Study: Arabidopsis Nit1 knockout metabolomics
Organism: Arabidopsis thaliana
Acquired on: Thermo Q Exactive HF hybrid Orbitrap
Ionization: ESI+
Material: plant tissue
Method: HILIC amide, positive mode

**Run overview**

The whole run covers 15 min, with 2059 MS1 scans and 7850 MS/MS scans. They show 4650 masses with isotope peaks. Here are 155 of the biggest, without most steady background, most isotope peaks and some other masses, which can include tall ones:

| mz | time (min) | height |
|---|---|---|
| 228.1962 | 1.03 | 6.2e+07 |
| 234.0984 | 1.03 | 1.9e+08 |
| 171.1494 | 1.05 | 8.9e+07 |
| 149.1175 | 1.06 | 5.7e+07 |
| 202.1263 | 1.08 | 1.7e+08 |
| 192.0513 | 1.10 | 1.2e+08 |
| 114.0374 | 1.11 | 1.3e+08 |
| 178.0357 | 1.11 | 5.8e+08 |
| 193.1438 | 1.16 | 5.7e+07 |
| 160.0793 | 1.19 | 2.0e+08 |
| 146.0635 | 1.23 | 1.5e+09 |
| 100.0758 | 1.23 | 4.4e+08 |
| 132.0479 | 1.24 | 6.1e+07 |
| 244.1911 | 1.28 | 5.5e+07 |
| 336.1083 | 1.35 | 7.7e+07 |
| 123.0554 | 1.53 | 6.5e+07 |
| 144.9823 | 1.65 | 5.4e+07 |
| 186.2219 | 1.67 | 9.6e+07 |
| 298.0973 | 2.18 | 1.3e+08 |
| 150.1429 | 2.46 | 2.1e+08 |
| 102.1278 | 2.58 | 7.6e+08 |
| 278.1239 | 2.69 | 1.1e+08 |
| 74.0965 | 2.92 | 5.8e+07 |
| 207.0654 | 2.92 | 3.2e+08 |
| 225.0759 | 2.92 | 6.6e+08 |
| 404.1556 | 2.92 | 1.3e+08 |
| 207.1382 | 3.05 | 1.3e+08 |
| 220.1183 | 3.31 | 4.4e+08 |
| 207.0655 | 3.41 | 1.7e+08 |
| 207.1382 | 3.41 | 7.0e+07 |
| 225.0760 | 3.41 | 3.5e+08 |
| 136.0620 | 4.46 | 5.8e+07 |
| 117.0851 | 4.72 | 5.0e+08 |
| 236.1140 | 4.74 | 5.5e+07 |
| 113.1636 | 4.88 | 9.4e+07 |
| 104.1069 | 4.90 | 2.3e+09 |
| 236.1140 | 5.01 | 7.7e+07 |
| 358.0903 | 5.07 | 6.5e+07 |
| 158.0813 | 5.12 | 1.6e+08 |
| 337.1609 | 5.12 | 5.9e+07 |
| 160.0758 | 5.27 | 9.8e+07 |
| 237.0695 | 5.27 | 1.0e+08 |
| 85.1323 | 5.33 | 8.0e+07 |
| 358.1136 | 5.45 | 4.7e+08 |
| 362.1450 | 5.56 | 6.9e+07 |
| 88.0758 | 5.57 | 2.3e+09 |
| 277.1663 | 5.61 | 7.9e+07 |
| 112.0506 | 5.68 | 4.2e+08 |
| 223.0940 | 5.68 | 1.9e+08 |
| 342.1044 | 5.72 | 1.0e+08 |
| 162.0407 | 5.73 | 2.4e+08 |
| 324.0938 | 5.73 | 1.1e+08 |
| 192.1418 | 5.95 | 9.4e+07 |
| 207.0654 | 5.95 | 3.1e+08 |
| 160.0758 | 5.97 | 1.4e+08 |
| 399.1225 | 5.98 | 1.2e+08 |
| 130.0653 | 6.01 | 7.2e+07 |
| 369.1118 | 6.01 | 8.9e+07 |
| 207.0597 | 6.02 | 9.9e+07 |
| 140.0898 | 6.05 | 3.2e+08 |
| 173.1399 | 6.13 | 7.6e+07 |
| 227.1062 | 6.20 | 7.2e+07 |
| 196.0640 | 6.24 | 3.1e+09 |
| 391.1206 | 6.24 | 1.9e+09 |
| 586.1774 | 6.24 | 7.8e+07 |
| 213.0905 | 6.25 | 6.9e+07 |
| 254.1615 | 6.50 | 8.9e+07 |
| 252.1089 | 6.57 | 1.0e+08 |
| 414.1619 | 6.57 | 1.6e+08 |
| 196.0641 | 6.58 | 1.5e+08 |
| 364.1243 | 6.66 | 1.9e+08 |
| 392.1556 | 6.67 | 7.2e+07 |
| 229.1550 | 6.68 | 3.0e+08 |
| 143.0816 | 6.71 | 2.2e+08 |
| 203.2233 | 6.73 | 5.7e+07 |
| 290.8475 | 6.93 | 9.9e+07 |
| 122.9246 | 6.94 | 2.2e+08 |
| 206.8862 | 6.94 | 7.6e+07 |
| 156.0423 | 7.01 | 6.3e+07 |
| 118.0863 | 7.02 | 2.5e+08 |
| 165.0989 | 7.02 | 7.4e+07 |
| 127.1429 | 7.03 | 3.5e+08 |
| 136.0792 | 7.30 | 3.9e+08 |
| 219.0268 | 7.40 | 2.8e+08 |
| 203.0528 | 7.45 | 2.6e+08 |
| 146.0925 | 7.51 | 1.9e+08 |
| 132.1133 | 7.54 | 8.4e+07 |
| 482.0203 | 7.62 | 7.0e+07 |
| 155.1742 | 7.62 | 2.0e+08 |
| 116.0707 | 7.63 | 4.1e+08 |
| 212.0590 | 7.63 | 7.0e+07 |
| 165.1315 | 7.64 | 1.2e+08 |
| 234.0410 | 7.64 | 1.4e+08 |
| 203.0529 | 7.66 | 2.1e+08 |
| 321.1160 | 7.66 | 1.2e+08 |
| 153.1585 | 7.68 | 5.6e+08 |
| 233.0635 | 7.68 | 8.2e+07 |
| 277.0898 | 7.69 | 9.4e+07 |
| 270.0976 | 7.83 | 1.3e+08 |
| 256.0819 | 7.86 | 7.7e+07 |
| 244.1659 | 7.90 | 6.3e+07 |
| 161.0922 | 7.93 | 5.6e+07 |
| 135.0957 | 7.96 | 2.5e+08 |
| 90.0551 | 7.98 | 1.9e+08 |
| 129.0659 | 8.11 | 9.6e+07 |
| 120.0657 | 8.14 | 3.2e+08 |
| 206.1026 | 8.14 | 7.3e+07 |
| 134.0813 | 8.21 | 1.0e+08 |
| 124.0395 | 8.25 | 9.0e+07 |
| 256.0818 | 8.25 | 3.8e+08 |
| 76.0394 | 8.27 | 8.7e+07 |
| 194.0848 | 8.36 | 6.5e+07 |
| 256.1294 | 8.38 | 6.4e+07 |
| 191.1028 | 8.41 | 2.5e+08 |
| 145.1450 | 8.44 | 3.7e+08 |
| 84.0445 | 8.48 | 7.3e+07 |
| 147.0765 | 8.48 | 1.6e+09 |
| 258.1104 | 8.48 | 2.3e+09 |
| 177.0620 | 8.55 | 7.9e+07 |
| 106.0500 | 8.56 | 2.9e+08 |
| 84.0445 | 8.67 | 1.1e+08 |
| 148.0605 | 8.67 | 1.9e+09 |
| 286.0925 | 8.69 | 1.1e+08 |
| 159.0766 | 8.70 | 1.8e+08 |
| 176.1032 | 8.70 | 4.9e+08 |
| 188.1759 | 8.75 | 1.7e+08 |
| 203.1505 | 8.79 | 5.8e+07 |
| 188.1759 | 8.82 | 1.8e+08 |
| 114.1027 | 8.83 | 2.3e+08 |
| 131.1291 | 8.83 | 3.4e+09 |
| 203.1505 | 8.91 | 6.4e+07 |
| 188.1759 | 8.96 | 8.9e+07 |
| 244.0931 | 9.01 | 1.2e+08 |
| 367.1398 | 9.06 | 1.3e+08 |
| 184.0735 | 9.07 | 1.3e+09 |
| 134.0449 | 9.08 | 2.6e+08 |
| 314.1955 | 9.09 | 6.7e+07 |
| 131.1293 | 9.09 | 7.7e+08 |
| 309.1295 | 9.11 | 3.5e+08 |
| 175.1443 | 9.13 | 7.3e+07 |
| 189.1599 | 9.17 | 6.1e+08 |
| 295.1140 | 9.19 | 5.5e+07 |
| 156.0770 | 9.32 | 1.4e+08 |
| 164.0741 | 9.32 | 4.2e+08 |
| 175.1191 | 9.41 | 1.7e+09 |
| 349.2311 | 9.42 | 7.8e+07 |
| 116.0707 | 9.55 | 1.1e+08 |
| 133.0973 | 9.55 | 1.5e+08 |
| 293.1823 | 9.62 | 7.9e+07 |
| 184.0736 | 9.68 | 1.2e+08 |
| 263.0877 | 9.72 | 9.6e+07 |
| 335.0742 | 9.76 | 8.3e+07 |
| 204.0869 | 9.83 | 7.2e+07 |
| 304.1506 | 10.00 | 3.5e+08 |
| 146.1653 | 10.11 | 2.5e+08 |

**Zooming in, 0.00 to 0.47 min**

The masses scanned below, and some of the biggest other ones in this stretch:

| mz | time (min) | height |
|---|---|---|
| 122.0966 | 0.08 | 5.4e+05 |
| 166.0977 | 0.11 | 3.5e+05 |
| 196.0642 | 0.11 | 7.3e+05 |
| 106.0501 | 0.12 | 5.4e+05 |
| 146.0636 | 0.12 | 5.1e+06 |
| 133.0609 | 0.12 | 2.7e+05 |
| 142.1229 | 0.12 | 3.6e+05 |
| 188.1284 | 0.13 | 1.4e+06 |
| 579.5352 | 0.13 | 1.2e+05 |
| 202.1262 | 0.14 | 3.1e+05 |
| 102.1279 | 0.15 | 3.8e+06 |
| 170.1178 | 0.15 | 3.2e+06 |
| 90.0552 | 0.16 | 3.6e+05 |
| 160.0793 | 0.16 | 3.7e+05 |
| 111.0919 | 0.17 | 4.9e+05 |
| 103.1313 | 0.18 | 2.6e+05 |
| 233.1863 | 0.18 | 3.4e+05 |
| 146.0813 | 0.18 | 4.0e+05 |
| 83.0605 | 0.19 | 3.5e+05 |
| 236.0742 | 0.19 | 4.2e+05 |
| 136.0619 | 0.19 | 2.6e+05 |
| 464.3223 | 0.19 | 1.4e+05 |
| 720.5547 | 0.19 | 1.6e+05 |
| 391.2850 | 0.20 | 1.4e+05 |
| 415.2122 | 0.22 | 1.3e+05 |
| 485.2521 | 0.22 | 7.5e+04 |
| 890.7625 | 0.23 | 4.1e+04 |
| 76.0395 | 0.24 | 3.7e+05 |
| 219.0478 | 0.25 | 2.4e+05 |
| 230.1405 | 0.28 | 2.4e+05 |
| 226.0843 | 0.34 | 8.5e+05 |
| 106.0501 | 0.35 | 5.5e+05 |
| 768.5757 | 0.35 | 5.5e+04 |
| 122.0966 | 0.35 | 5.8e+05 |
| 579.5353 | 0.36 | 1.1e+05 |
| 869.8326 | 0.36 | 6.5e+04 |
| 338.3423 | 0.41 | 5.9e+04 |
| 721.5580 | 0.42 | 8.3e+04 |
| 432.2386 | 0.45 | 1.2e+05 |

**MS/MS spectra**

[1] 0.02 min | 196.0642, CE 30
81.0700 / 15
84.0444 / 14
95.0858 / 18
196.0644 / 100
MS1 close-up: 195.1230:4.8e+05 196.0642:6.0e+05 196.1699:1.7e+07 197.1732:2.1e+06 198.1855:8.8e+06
Tentative composition C6H14NO4S+. A better scan would help confirm this. The spectrum may be mixed.
Fragment ions:
- 196.0644: C6H14NO4S+ precursor
- 84.0444: C4H6NO+
- 81.0700: C6H9+

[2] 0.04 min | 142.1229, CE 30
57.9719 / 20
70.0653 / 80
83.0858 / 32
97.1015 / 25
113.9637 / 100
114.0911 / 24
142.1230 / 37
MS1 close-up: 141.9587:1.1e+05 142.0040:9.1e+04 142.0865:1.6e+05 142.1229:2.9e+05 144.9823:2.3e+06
The ion is C8H16NO+. The spectrum may be mixed.
Ranked candidates for C8H17NO2 [M+H-H2O]+:
- Pregabalin, CC(C)CC(CN)CC(=O)O (0.14)
- other (0.86)
Fragment ions:
- 142.1230: C8H16NO+ precursor
- 114.0911: C6H12NO+ (C2H4 lost)
- 97.1015: C7H13+ (CH3NO lost)
- 83.0858: C6H11+ (C2H5NO lost)
- 70.0653: C4H8N+ (C4H8O lost)

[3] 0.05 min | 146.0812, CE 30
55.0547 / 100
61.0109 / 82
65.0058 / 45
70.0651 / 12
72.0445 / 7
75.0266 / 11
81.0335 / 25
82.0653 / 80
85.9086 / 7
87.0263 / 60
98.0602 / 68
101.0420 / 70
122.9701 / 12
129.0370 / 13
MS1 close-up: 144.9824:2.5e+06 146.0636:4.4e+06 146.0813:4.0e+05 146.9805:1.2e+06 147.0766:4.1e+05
[M+H]+ of C6H11NO3; a weak lead is N-Isobutyrylglycine, CC(C)C(=O)NCC(=O)O or something close to it. The spectrum may be mixed.

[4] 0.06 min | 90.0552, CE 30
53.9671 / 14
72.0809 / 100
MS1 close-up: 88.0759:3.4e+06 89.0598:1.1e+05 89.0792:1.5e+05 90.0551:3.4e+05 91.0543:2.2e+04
Tentative composition C3H8NO2+. A better scan would help confirm this. Much of the strong signal is not assigned to this ion.

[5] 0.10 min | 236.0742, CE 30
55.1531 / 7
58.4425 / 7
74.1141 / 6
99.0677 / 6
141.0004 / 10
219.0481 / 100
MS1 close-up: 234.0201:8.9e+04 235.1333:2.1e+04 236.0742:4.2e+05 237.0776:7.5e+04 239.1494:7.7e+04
The ion is C12H14NO2S+.
Fragment ions:
- 219.0481: C12H11O2S+ (NH3 lost)
- 141.0004: C6H5O2S+ (C6H9N lost)

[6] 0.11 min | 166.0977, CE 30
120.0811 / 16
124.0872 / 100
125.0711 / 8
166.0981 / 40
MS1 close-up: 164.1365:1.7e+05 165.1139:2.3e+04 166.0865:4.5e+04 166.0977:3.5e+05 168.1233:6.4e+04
C8H12N3O+; most likely C8H11N3O as [M+H]+. No structure assigned.
Fragment ions:
- 166.0981: C8H12N3O+ precursor
- 125.0711: C6H9N2O+ (C2H3N lost)
- 124.0872: C6H10N3+ (C2H2O lost)

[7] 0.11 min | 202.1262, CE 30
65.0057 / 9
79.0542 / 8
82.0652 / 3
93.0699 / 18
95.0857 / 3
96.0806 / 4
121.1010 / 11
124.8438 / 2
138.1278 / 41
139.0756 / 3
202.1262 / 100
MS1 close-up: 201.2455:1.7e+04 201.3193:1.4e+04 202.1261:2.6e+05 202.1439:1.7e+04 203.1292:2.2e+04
C10H19NOS, seen as [M+H]+. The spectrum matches 9-methanesulfinylnonanenitrile, CS(=O)CCCCCCCCC#N (MSI level 2). Belongs to Organosulfur compounds / Sulfoxides.
Fragment ions:
- 202.1262: C10H20NOS+ precursor
- 138.1278: C9H16N+ (piece *CCCCCCCCC#N)
- 121.1010: C9H13+
- 96.0806: C6H10N+ (piece *CCCCCC#N)
- 95.0857: C7H11+
- 93.0699: C7H9+
- 82.0652: C5H8N+ (piece *CCCCC#N)
- 79.0542: C6H7+

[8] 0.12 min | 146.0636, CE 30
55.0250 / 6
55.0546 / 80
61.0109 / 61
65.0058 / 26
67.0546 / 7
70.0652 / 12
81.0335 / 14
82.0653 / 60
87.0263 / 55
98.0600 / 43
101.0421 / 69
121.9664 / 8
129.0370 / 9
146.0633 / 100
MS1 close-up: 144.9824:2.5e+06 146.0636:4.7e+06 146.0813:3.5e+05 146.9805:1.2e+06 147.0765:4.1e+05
The ion is C6H12NOS+. Likely class: Sulfoxides.
Fragment ions:
- 146.0633: C6H12NOS+ precursor
- 129.0370: C6H9OS+ (NH3 lost)
- 101.0421: C5H9S+ (CH3NO lost)
- 98.0600: C5H8NO+ (CH4S lost)
- 87.0263: C4H7S+ (C2H5NO lost)
- 82.0653: C5H8N+ (CH4OS lost)
- 81.0335: C5H5O+
- 70.0652: C4H8N+ (C2H4OS lost)
- 67.0546: C5H7+ (CH5NOS lost)
- 65.0058: CH5OS+ (C5H7N lost)
- 61.0109: C2H5S+ (C4H7NO lost)
- 55.0546: C4H7+ (C2H5NOS lost)

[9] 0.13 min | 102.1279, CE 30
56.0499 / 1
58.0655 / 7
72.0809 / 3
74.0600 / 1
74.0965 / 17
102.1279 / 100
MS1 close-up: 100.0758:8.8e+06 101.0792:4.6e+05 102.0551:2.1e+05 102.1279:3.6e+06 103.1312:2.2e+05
C6H16N+; most likely C6H15N as [M+H]+. No structure assigned. Likely class: Organonitrogen compounds.
Ranked candidates for C6H15N [M+H]+:
- Triethylamine, CCN(CC)CC (0.45)
- other (0.55)
Fragment ions:
- 102.1279: C6H16N+ precursor
- 74.0965: C4H12N+ (C2H4 lost)
- 72.0809: C4H10N+ (C2H6 lost)
- 58.0655: C3H8N+ (C3H8 lost)

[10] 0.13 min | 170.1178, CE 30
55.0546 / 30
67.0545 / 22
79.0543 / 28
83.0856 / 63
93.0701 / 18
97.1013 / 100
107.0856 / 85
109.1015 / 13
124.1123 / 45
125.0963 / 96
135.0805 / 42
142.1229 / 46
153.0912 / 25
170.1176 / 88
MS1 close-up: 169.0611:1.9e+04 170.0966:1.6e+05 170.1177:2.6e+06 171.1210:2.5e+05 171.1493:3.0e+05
The ion is C9H16NO2+.
Fragment ions:
- 170.1176: C9H16NO2+ precursor
- 153.0912: C9H13O2+ (NH3 lost)
- 142.1229: C8H16NO+ (CO lost)
- 135.0805: C9H11O+ (H2O + NH3 lost)
- 125.0963: C8H13O+ (CH3NO lost)
- 124.1123: C8H14N+ (CH2O2 lost)
- 109.1015: C8H13+ (CH3NO2 lost)
- 107.0856: C8H11+ (CH5NO2 lost)
- 97.1013: C7H13+ (C2H3NO2 lost)
- 93.0701: C7H9+ (C2H7NO2 lost)
- 83.0856: C6H11+ (C3H5NO2 lost)
- 79.0543: C6H7+ (C3H9NO2 lost)
- 67.0545: C5H7+
- 55.0546: C4H7+

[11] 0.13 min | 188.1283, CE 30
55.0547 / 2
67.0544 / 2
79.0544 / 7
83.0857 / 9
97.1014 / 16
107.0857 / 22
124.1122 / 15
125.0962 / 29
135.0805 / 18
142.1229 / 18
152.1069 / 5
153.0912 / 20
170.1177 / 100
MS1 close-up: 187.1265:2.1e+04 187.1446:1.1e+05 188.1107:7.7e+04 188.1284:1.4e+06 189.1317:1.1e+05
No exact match. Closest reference: Azelaic acid, O=C(O)CCCCCCCC(=O)O ([M+H]+ 189.1121), shifted by -0.9840 (+HN -O). That gives C9H17NO3 ([M+H]+). Probably O replaced by NH (such as acid to amide); the site is not known. The scaffold is a hypothesis.
Fragment ions:
- 170.1177: C9H16NO2+ (H2O lost)
- 153.0912: C9H13O2+ (H2O + NH3 lost)
- 152.1069: C9H14NO+ (2 H2O lost)
- 142.1229: C8H16NO+ (CH2O2 lost)
- 135.0805: C9H11O+ (2 H2O + NH3 lost)
- 125.0962: C8H13O+ (CH5NO2 lost)
- 124.1122: C8H14N+ (CH2O2 + H2O lost)
- 107.0857: C8H11+
- 97.1014: C7H13+ (C2H5NO3 lost)
- 83.0857: C6H11+
- 79.0544: C6H7+
- 67.0544: C5H7+
- 55.0547: C4H7+

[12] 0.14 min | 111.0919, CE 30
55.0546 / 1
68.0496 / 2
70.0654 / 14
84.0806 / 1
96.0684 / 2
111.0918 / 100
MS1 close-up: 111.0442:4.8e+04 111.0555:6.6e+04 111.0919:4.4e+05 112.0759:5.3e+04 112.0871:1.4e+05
The ion is C6H11N2+.
Fragment ions:
- 111.0918: C6H11N2+ precursor
- 84.0806: C5H10N+ (HCN lost)
- 70.0654: C4H8N+ (C2H3N lost)
- 68.0496: C4H6N+ (C2H5N lost)
- 55.0546: C4H7+ (C2H4N2 lost)

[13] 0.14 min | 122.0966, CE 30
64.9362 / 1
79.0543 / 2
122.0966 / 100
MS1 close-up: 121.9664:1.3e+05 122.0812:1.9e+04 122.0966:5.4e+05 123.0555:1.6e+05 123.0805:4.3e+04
The ion is C8H12N+. A better scan would help confirm this.
Fragment ions:
- 122.0966: C8H12N+ precursor
- 79.0543: C6H7+ (C2H5N lost)

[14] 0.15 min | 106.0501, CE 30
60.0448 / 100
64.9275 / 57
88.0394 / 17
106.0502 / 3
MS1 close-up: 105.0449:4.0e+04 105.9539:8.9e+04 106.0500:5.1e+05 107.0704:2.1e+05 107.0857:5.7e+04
C3H8NO3+; most likely C3H7NO3 as [M+H]+. No structure assigned. Likely class: Carboxylic acids and derivatives.
Ranked candidates for C3H7NO3 [M+H]+:
- SERINE, NC(CO)C(=O)O (0.41)
- other (0.59)
Fragment ions:
- 106.0502: C3H8NO3+ precursor
- 88.0394: C3H6NO2+ (H2O lost)
- 60.0448: C2H6NO+ (CH2O2 lost)

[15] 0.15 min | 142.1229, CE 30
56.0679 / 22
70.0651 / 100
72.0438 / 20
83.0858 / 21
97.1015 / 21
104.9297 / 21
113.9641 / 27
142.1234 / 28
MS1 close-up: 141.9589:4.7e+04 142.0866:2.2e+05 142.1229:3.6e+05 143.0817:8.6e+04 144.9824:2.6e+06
The ion is C8H16NO+.
Ranked candidates for C8H17NO2 [M+H-H2O]+:
- Pregabalin, CC(C)CC(CN)CC(=O)O (0.17)
- other (0.83)
Fragment ions:
- 142.1234: C8H16NO+ precursor
- 97.1015: C7H13+ (CH3NO lost)
- 83.0858: C6H11+ (C2H5NO lost)
- 72.0438: C3H6NO+ (C5H10 lost)
- 70.0651: C4H8N+ (C4H8O lost)

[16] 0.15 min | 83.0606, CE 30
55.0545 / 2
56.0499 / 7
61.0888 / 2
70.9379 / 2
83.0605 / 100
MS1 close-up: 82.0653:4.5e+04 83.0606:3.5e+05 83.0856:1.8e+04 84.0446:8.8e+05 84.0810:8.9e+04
C4H7N2+; most likely C4H6N2 as [M+H]+. No structure assigned.
Ranked candidates for C4H6N2 [M+H]+:
- Fomepizole, Cc1cn[nH]c1 (0.18)
- 1-Methylimidazole, Cn1ccnc1 (0.04)
- 4-methylimidazole, Cc1cnc[nH]1 (0.04)
- other (0.74)
Fragment ions:
- 83.0605: C4H7N2+ precursor
- 56.0499: C3H6N+ (HCN lost)

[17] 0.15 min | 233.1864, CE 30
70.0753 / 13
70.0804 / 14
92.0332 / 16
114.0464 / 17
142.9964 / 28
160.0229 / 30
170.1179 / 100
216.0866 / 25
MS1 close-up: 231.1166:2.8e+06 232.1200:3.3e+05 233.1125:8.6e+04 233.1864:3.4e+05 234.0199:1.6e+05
Tentative composition C11H25N2O3+.

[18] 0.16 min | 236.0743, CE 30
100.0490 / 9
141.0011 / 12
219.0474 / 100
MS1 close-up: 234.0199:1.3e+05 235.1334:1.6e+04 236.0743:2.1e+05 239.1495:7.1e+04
The ion is C12H14NO2S+.
Fragment ions:
- 219.0474: C12H11O2S+ (NH3 lost)
- 141.0011: C6H5O2S+ (C6H9N lost)

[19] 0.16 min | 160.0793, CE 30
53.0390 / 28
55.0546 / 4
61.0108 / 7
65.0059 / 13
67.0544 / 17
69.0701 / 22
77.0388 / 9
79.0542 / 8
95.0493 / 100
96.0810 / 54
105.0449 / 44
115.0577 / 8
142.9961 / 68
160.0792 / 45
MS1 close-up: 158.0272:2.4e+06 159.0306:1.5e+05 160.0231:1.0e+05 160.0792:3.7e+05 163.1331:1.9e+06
[M+H]+ of C7H13NOS; a weak lead is 6-methylsulfinylhexanenitrile, C[S+]([O-])CCCCCC#N or something close to it.
Ranked candidates for C7H13NOS [M+H]+:
- 6-methylsulfinylhexanenitrile, C[S+]([O-])CCCCCC#N (0.37)
- 6-(methylthio)hexanenitrile oxide, CSCCCCCC#[N+][O-] (0.07)
- other (0.56)
Fragment ions:
- 160.0792: C7H14NOS+ precursor
- 115.0577: C6H11S+ (CH3NO lost)
- 96.0810: C6H10N+ (CH4OS lost)
- 95.0493: C6H7O+
- 79.0542: C6H7+
- 77.0388: C6H5+
- 69.0701: C5H9+ (C2H5NOS lost)
- 67.0544: C5H7+ (C2H7NOS lost)
- 65.0059: CH5OS+ (C6H9N lost)
- 61.0108: C2H5S+ (C5H9NO lost)
- 55.0546: C4H7+
- 53.0390: C4H5+

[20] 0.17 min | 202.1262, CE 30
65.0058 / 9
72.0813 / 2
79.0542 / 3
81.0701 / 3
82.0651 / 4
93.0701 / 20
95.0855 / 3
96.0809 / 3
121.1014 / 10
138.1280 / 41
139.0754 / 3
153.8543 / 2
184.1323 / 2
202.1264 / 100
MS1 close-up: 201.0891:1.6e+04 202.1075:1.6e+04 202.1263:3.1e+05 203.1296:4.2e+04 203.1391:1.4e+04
9-methanesulfinylnonanenitrile, C[S+]([O-])CCCCCCCCC#N or a close isomer (C10H19NOS, [M+H]+). Likely class: Sulfoxides.
Ranked candidates for C10H19NOS [M+H]+:
- 9-methanesulfinylnonanenitrile, C[S+]([O-])CCCCCCCCC#N (0.47)
- other (0.53)
Fragment ions:
- 202.1264: C10H20NOS+ precursor
- 138.1280: C9H16N+ (CH4OS lost)
- 121.1014: C9H13+
- 96.0809: C6H10N+
- 95.0855: C7H11+
- 93.0701: C7H9+
- 82.0651: C5H8N+
- 81.0701: C6H9+
- 79.0542: C6H7+
- 72.0813: C4H10N+
- 65.0058: CH5OS+

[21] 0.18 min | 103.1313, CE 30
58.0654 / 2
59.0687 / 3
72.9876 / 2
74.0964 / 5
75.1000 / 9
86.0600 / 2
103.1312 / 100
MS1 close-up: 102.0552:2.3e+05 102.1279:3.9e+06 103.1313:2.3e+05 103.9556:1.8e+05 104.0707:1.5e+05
The ion is C6H16N+. What was isolated is the M+1 isotope of that ion.

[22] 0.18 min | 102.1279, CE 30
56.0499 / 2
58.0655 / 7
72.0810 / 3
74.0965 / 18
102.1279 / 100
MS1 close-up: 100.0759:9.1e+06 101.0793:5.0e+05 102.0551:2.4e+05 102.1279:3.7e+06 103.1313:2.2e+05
C6H16N+; most likely C6H15N as [M+H]+. No structure assigned. Likely class: Organonitrogen compounds.
Ranked candidates for C6H15N [M+H]+:
- Triethylamine, CCN(CC)CC (0.45)
- other (0.55)
Fragment ions:
- 102.1279: C6H16N+ precursor
- 74.0965: C4H12N+ (C2H4 lost)
- 72.0810: C4H10N+ (C2H6 lost)
- 58.0655: C3H8N+ (C3H8 lost)

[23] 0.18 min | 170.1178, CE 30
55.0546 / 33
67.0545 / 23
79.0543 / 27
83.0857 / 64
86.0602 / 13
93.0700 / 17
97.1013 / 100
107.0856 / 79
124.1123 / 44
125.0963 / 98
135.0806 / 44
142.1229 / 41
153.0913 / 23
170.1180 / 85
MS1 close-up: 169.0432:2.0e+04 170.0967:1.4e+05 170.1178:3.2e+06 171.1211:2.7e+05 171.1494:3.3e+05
The ion is C9H16NO2+.
Fragment ions:
- 170.1180: C9H16NO2+ precursor
- 153.0913: C9H13O2+ (NH3 lost)
- 142.1229: C8H16NO+ (CO lost)
- 135.0806: C9H11O+ (H2O + NH3 lost)
- 125.0963: C8H13O+ (CH3NO lost)
- 124.1123: C8H14N+ (CH2O2 lost)
- 107.0856: C8H11+ (CH5NO2 lost)
- 97.1013: C7H13+ (C2H3NO2 lost)
- 93.0700: C7H9+ (C2H7NO2 lost)
- 86.0602: C4H8NO+ (C5H8O lost)
- 83.0857: C6H11+ (C3H5NO2 lost)
- 79.0543: C6H7+ (C3H9NO2 lost)
- 67.0545: C5H7+
- 55.0546: C4H7+

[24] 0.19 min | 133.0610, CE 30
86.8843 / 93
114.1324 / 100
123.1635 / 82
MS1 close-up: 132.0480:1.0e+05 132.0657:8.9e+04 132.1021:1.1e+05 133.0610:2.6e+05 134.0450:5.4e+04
Tentative composition C4H9N2O3+. Much of the strong signal is not assigned to this ion.

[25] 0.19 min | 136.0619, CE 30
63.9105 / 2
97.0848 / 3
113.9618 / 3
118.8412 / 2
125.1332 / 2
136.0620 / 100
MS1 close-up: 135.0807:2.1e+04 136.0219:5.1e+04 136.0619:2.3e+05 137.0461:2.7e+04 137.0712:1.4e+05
Tentative composition C5H6N5+.

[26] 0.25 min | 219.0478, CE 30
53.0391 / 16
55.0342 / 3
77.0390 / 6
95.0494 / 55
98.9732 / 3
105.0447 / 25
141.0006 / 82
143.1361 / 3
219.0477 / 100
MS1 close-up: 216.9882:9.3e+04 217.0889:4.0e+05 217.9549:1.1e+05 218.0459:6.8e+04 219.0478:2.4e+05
Likely Diphenylsulfone, O=S(=O)(c1ccccc1)c1ccccc1 (C12H10O2S, [M+H]+). Likely class: Benzene and substituted derivatives.
Ranked candidates for C12H10O2S [M+H]+:
- Diphenylsulfone, O=S(=O)(c1ccccc1)c1ccccc1 (0.90)
- other (0.10)
Fragment ions:
- 219.0477: C12H11O2S+ precursor
- 141.0006: C6H5O2S+ (piece *S(=O)(=O)c1ccccc1)
- 95.0494: C6H7O+
- 77.0390: C6H5+ phenyl
- 53.0391: C4H5+

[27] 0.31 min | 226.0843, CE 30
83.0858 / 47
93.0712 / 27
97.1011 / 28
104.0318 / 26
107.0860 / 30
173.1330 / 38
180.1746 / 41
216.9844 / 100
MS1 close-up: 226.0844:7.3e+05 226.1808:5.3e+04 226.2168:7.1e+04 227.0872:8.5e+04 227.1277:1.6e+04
The ion is C9H17KNO3+. This ion alone may not settle the call.

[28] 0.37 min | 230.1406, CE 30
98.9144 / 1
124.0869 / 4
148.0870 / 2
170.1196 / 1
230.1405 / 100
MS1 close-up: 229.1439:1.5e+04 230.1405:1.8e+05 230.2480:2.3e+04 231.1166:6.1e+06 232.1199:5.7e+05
Tentative composition C12H16N5+. A better scan would help confirm this.
Fragment ions:
- 230.1405: C12H16N5+ precursor
- 148.0870: C8H10N3+ (C4H6N2 lost)
- 124.0869: C6H10N3+

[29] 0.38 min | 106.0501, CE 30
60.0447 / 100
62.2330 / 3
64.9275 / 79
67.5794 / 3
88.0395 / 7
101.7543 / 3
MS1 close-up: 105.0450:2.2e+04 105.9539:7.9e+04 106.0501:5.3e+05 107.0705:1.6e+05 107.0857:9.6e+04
C3H8NO3+; most likely C3H7NO3 as [M+H]+. No structure assigned. Likely class: Carboxylic acids and derivatives.
Ranked candidates for C3H7NO3 [M+H]+:
- SERINE, NC(CO)C(=O)O (0.40)
- other (0.60)
Fragment ions:
- 88.0395: C3H6NO2+ (H2O lost)
- 60.0447: C2H6NO+ (CH2O2 lost)

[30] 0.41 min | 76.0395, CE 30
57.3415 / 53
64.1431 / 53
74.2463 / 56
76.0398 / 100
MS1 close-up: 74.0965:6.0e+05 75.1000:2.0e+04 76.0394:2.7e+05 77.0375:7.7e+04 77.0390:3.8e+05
Tentative composition C2H6NO2+. A better scan would help confirm this. Much of the strong signal is not assigned to this ion.

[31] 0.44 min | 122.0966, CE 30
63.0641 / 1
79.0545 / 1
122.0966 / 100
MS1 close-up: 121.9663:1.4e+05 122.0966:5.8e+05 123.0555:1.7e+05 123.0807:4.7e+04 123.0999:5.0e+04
The ion is C8H12N+. A better scan would help confirm this.
Fragment ions:
- 122.0966: C8H12N+ precursor
- 79.0545: C6H7+ (C2H5N lost)

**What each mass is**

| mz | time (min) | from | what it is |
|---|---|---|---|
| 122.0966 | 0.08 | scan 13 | probably C8H12N+ |
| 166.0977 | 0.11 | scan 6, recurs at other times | probably C8H11N3O [M+H]+ (perhaps background, or a peak's tail) |
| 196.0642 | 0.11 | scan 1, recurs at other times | tentatively C6H14NO4S+ (the spectrum may be mixed) (perhaps background, or a peak's tail) |
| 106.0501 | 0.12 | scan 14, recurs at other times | probably C3H7NO3 [M+H]+ (perhaps background, or a peak's tail) |
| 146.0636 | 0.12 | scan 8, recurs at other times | C6H12NOS+ (perhaps background, or a peak's tail) |
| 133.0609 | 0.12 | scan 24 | tentatively C4H9N2O3+ (the spectrum may be mixed) |
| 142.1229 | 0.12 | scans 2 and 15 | C8H16NO+ (the spectrum may be mixed) |
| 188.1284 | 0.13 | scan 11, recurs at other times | probably C9H17NO3 [M+H]+ (perhaps background, or a peak's tail) |
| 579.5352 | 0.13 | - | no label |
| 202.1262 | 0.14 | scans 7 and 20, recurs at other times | putatively 9-methanesulfinylnonanenitrile, C10H19NOS [M+H]+ (perhaps background, or a peak's tail) |
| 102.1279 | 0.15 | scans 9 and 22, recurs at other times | probably C6H15N [M+H]+ (perhaps background, or a peak's tail) |
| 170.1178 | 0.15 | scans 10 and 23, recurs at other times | C9H16NO2+ (perhaps background, or a peak's tail) |
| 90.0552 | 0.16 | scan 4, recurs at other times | tentatively C3H8NO2+ (the spectrum may be mixed) (perhaps background, or a peak's tail) |
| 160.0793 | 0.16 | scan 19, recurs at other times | tentatively 6-methylsulfinylhexanenitrile or an isomer, C7H13NOS [M+H]+ (perhaps background, or a peak's tail) |
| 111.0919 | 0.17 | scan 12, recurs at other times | C6H11N2+ (perhaps background, or a peak's tail) |
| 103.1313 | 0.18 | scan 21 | perhaps an isotope peak of C6H16N+ |
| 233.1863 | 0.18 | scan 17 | tentatively C11H25N2O3+ |
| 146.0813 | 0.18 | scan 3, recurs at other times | tentatively N-Isobutyrylglycine or an isomer, C6H11NO3 [M+H]+ (the spectrum may be mixed) (perhaps background, or a peak's tail) |
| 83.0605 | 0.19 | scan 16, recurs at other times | probably C4H6N2 [M+H]+ (perhaps background, or a peak's tail) |
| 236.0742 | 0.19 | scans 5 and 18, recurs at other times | C12H14NO2S+ (perhaps background, or a peak's tail) |
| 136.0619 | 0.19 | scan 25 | tentatively C5H6N5+ |
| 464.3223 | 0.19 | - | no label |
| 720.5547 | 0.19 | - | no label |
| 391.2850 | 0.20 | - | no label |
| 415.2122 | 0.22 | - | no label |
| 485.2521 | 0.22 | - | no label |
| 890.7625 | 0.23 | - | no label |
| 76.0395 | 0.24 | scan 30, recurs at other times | tentatively C2H6NO2+ (the spectrum may be mixed) (perhaps background, or a peak's tail) |
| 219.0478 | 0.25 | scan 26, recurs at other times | likely Diphenylsulfone, C12H10O2S [M+H]+, usually a lab contaminant (perhaps background, or a peak's tail) |
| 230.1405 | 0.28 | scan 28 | tentatively C12H16N5+ |
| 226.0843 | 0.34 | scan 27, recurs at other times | probably C9H17KNO3+ (perhaps background, or a peak's tail) |
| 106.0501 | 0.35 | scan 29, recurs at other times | probably C3H7NO3 [M+H]+ (perhaps background, or a peak's tail) |
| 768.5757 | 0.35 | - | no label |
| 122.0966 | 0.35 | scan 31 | probably C8H12N+ |
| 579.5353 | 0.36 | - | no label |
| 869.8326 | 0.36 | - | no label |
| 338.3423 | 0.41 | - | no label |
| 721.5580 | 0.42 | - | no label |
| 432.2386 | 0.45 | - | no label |